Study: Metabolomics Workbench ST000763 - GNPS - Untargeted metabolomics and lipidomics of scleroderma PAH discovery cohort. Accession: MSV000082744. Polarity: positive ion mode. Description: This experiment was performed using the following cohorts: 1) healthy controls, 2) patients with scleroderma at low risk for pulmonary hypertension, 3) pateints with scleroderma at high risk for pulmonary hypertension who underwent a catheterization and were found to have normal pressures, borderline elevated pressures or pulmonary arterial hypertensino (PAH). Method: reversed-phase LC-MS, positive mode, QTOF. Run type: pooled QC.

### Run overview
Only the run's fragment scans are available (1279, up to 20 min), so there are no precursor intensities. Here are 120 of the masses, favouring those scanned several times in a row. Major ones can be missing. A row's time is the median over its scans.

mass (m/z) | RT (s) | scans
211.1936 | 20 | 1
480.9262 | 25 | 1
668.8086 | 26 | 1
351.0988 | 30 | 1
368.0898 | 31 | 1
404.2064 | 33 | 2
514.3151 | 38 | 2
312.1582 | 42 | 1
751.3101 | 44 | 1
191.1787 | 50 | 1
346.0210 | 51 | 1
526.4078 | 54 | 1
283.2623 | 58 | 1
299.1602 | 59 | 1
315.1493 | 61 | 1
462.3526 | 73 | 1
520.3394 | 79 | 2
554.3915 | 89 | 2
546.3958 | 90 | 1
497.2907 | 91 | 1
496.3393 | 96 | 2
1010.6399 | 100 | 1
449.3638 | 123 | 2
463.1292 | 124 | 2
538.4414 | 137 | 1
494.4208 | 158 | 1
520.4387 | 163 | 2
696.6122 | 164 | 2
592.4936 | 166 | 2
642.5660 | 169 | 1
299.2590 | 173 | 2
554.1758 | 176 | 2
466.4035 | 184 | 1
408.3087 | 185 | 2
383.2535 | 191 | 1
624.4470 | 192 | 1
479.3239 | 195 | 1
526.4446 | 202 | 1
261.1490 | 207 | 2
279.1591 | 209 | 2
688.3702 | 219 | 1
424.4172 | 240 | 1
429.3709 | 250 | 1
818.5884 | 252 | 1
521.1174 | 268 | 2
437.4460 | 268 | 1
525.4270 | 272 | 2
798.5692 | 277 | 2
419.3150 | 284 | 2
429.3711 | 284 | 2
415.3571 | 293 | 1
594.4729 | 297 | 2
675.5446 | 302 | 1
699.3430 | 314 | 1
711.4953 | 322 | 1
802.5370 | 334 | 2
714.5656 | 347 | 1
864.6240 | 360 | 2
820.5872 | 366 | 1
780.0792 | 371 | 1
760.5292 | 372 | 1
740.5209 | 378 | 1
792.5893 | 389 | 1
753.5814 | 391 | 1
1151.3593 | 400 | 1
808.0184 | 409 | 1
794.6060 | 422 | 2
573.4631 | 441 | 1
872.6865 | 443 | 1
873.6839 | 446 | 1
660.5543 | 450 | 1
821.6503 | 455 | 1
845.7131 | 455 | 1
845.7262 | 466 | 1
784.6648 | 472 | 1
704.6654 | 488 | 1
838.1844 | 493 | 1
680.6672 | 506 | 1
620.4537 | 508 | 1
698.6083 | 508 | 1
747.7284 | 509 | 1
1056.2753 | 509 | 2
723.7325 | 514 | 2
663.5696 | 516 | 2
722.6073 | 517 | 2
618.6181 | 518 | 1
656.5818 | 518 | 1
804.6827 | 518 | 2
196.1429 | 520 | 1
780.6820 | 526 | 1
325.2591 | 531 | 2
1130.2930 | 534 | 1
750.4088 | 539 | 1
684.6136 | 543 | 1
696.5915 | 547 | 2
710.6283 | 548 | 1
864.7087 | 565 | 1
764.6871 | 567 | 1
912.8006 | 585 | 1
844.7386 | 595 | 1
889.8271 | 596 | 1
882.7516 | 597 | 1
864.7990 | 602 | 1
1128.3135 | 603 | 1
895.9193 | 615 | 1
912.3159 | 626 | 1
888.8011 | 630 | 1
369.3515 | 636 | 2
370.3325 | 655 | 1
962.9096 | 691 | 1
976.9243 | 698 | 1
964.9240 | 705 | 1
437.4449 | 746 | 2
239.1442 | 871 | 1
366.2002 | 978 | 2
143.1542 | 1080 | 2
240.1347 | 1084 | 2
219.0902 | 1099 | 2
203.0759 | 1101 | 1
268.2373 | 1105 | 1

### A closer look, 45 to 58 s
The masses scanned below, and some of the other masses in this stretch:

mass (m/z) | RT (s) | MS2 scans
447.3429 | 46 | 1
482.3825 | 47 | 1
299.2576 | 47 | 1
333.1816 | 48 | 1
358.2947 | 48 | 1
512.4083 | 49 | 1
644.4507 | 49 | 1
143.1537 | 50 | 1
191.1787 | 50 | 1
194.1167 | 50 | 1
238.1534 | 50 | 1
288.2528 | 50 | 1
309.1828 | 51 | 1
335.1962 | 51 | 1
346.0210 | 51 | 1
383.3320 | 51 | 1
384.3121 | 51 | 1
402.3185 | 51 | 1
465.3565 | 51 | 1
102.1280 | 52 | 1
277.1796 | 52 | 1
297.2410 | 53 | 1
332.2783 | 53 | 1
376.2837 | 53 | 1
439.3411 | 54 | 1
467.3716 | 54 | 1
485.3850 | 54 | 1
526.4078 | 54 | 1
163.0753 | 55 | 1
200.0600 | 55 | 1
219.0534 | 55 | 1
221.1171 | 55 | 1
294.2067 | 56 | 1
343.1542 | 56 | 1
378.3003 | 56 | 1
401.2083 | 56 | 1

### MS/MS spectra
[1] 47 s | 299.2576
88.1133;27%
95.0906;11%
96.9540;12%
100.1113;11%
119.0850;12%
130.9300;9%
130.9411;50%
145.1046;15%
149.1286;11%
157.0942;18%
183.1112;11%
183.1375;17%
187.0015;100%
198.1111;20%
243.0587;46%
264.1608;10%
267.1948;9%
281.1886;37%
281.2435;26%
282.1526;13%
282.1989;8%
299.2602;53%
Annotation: Tentative composition C18H35O3+.

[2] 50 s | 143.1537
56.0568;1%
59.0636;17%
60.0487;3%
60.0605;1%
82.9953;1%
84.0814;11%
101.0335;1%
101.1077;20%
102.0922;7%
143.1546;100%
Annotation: C8H19N2+; most likely C8H18N2 as [M+H]+. No structure assigned.
Peak assignments:
m/z 143.1546 precursor
m/z 101.1077 C5H13N2+ (loss of C3H6)
m/z 84.0814 C5H10N+ (loss of C3H9N)
Possible structures for C8H18N2 [M+H]+ (probability):
0.06 N,N'-di(propan-2-yl)ethene-1,2-diamine, CC(C)NC=CNC(C)C
0.06 N,N'-di(propan-2-yl)ethanimidamide, CC(=NC(C)C)NC(C)C
0.88 none of these

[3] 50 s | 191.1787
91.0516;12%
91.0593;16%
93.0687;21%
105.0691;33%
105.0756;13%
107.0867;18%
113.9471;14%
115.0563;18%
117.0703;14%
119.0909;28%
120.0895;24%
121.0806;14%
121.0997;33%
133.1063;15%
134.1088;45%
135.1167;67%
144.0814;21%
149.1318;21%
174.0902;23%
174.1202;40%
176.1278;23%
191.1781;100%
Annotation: Tentative composition C14H23+. This scan alone may not settle the call.

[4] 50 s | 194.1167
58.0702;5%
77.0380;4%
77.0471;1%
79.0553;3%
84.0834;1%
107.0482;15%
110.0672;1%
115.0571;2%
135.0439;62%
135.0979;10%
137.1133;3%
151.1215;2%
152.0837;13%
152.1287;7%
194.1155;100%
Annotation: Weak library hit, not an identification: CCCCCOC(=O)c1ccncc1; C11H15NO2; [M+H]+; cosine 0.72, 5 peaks. Ranked ion formulas (unconfirmed): C11H16NO2+ 0.24. Neutral losses: C3H9N to 135.0439. Fragments with one fitting formula: 77.0380 C6H5+.

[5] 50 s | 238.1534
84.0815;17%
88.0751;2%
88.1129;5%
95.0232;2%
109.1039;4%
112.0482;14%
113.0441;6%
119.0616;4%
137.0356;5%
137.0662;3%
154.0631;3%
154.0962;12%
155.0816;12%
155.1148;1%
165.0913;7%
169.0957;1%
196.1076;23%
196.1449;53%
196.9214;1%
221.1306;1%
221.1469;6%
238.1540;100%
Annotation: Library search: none. No formula scored well. Neutral losses: C3H6 to 196.1076. Fragments with one fitting formula: 155.0816 C7H11N2O2+, 88.1129 C5H14N+, 84.0815 C5H10N+.

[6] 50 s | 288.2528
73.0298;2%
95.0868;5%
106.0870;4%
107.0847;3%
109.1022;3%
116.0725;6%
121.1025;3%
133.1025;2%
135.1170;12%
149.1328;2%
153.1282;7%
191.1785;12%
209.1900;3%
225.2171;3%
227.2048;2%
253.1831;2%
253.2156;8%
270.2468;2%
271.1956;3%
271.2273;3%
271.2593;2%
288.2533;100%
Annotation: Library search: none. No formula scored well. Neutral losses: NH3 to 271.2273, H2O + NH3 to 253.2156. Fragments with one fitting formula: 106.0870 C4H12NO2+.

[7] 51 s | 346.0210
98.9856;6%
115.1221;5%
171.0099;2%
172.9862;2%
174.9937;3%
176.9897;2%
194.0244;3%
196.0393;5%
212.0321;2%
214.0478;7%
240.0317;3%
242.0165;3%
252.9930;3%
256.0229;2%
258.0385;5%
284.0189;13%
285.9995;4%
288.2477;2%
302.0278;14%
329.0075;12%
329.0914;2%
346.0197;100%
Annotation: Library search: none. No formula scored well. Neutral losses: C2H4O2 to 285.9995.

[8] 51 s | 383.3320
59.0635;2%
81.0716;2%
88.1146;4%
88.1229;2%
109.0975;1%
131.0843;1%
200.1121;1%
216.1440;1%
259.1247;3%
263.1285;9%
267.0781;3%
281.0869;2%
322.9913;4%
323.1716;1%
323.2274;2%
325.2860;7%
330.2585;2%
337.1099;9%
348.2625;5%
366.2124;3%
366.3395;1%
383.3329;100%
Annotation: Tentative composition C27H43O+. This spectrum alone may not be enough to confirm it.

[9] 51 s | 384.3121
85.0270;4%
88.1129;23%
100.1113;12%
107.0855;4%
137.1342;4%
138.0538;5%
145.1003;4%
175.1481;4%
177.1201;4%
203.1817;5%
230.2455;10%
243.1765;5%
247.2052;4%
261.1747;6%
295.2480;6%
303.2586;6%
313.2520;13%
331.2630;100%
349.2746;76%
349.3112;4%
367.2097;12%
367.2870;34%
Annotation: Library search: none. No formula scored well. Neutral losses: NH3 to 367.2870, H2O + NH3 to 349.2746. Fragments with one fitting formula: 100.1113 C6H14N+, 88.1129 C5H14N+.

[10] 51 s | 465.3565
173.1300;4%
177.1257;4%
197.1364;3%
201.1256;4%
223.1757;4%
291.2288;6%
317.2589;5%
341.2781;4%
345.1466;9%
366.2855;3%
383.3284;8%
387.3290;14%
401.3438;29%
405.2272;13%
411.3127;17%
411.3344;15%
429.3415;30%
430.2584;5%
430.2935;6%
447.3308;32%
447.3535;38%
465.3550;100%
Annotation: Tentative composition C28H49O5+.

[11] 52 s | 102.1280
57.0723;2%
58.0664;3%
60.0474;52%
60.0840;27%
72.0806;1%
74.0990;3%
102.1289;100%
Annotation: Tentative composition C6H16N+.

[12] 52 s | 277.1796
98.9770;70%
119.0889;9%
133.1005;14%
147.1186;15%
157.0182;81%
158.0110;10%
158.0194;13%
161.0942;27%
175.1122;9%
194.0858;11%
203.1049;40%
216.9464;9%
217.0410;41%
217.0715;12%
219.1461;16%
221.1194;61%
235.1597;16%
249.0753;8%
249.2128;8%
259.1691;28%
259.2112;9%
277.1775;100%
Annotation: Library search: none. No formula scored well. Neutral losses: H2O to 259.1691. Fragments with one fitting formula: 133.1005 C10H13+.

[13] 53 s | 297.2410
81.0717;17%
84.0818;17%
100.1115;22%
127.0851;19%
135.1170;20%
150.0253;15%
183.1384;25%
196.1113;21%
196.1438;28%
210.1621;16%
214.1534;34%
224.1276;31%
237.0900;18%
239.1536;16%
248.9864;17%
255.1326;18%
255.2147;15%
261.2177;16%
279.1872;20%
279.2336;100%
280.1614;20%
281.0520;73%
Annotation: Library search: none. No formula scored well. Fragments with one fitting formula: 135.1170 C10H15+.

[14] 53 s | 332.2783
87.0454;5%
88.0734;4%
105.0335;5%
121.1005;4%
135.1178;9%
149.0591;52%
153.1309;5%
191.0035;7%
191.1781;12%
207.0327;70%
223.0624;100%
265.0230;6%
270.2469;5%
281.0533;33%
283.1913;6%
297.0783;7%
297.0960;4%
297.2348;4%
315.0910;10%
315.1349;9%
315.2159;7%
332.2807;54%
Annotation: Reads as siloxane background ion. This scan alone may not settle the call.

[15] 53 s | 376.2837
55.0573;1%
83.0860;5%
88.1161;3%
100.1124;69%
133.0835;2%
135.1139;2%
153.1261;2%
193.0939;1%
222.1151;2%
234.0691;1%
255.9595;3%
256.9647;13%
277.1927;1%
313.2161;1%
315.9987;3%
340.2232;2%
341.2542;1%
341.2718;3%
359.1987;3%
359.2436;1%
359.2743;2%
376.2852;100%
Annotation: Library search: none. Ranked ion formulas (unconfirmed): C23H38NO3+ 0.29. Fragments with one fitting formula: 100.1124 C6H14N+, 83.0860 C6H11+.

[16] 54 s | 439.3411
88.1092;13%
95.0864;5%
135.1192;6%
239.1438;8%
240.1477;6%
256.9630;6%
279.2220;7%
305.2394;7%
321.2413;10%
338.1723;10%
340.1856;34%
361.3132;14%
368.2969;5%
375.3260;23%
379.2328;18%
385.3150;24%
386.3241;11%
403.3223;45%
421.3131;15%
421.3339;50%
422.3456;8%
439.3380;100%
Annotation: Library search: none. No formula scored well. Neutral losses: CH2O2 + H2O to 375.3260. Fragments with one fitting formula: 95.0864 C7H11+.

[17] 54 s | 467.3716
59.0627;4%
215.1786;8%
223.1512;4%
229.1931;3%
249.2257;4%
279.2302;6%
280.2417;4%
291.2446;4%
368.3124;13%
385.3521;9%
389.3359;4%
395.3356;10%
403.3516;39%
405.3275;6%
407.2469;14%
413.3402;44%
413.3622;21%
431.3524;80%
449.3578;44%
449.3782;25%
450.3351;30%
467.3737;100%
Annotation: Tentative composition C28H51O5+.

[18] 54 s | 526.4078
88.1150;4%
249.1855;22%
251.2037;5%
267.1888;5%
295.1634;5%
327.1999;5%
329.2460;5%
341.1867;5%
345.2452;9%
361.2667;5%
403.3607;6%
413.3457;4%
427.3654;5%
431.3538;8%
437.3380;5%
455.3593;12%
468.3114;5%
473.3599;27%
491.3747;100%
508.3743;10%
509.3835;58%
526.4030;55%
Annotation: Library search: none. Ranked ion formulas (unconfirmed): C30H56NO6+ 0.36. Neutral losses: NH3 to 509.3835.

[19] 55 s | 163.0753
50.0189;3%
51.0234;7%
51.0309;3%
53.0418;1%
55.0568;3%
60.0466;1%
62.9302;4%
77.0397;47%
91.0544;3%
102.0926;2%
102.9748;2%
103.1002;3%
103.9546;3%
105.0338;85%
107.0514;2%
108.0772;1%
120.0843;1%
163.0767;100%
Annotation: Tentative composition C10H11O2+. This spectrum alone may not be enough to confirm it.
Peak assignments:
m/z 163.0767 precursor
m/z 105.0338 C7H5O+ (loss of C3H6O)
m/z 51.0234 C4H3+
Possible structures for C10H10O2 [M+H]+ (probability):
0.23 Allyl benzoate, C=CCOC(=O)c1ccccc1
0.05 Benzoylacetone, CC(=O)CC(=O)c1ccccc1
0.03 cyclopropyl benzoate, O=C(OC1CC1)c1ccccc1
0.69 none of these

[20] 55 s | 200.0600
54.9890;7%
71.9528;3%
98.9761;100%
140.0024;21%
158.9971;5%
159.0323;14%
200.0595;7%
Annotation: Reads as calcium adduct ion (CaC7H14NO3+).

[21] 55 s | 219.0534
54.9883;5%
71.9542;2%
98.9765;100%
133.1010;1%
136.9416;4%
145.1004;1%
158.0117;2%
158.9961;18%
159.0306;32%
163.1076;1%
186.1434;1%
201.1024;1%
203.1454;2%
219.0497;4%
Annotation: Reads as metal adduct ion.

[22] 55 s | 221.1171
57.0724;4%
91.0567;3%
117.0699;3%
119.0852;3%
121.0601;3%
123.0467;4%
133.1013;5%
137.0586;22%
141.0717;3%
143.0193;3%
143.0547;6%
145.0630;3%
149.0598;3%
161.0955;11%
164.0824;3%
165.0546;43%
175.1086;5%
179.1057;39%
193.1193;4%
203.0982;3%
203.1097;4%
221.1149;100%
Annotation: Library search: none. No formula scored well. Neutral losses: C2H2O to 179.1057, C4H8 to 165.0546, C2H4O2 to 161.0955. Fragments with one fitting formula: 133.1013 C10H13+, 119.0852 C9H11+, 117.0699 C9H9+.

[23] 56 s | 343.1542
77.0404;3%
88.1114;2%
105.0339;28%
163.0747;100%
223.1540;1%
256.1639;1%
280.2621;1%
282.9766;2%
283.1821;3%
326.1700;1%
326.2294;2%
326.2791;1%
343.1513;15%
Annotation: [M+H]+ of C20H22O5; best candidate, uncertain: Di(propylene glycol) dibenzoate, CC(COCC(C)OC(=O)c1ccccc1)OC(=O)c1ccccc1.
Peak assignments:
m/z 343.1513 precursor
m/z 163.0747 C10H11O2+
m/z 105.0339 C7H5O+
Possible structures for C20H22O5 [M+H]+ (probability):
0.68 Di(propylene glycol) dibenzoate, CC(COCC(C)OC(=O)c1ccccc1)OC(=O)c1ccccc1
0.09 2-(2-benzoyloxypropoxy)propyl benzoate, CC(COC(=O)c1ccccc1)OCC(C)OC(=O)c1ccccc1
0.08 3-(3-benzoyloxypropoxy)propyl benzoate, O=C(OCCCOCCCOC(=O)c1ccccc1)c1ccccc1
0.08 2-(1-benzoyloxypropan-2-yloxy)propyl benzoate, CC(COC(=O)c1ccccc1)OC(C)COC(=O)c1ccccc1
0.07 none of these

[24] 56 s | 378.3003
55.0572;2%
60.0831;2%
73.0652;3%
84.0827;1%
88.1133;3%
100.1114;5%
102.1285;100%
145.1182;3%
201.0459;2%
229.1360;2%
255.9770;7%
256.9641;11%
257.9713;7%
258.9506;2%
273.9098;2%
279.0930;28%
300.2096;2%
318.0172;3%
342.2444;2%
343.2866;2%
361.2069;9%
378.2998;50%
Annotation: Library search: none. Ranked ion formulas (unconfirmed): C23H40NO3+ 0.31. Fragments with one fitting formula: 102.1285 C6H16N+.

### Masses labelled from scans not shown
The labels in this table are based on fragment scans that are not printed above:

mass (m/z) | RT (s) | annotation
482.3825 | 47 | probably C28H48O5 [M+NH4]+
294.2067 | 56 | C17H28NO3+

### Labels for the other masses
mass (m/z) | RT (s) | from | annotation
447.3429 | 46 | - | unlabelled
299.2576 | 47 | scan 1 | tentatively C18H35O3+
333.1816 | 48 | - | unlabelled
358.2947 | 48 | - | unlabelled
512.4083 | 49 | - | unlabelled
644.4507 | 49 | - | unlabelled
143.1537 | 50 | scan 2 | probably C8H18N2 [M+H]+
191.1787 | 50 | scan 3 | tentatively C14H23+
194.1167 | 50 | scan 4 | unlabelled
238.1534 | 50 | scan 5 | unlabelled
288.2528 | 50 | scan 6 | unlabelled
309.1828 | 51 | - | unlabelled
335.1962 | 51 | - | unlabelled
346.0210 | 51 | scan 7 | unlabelled
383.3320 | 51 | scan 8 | tentatively C27H43O+
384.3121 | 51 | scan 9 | unlabelled
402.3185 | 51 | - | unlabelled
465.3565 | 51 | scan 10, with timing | probably [M+H]+ of the molecule that gives 482.3825 (C28H48O5)
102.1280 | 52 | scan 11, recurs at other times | tentatively C6H16N+ (perhaps background, or a peak's tail)
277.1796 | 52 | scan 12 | unlabelled
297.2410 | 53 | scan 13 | unlabelled
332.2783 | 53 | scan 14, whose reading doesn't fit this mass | unlabelled
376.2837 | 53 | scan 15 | unlabelled
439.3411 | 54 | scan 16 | unlabelled
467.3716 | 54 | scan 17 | tentatively C28H51O5+
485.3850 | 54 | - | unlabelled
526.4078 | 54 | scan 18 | unlabelled
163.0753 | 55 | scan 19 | tentatively C10H11O2+
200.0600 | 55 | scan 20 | probably a calcium adduct ion
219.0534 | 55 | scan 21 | probably a metal adduct ion
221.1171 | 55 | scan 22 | unlabelled
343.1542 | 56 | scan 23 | tentatively Di(propylene glycol) dibenzoate, C20H22O5 [M+H]+, usually a lab contaminant
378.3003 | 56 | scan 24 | unlabelled
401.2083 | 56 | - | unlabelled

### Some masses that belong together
- At 47 s, 2 masses probably come from one molecule, C28H48O5: 482.3825 [M+NH4]+ and 465.3565 [M+H]+.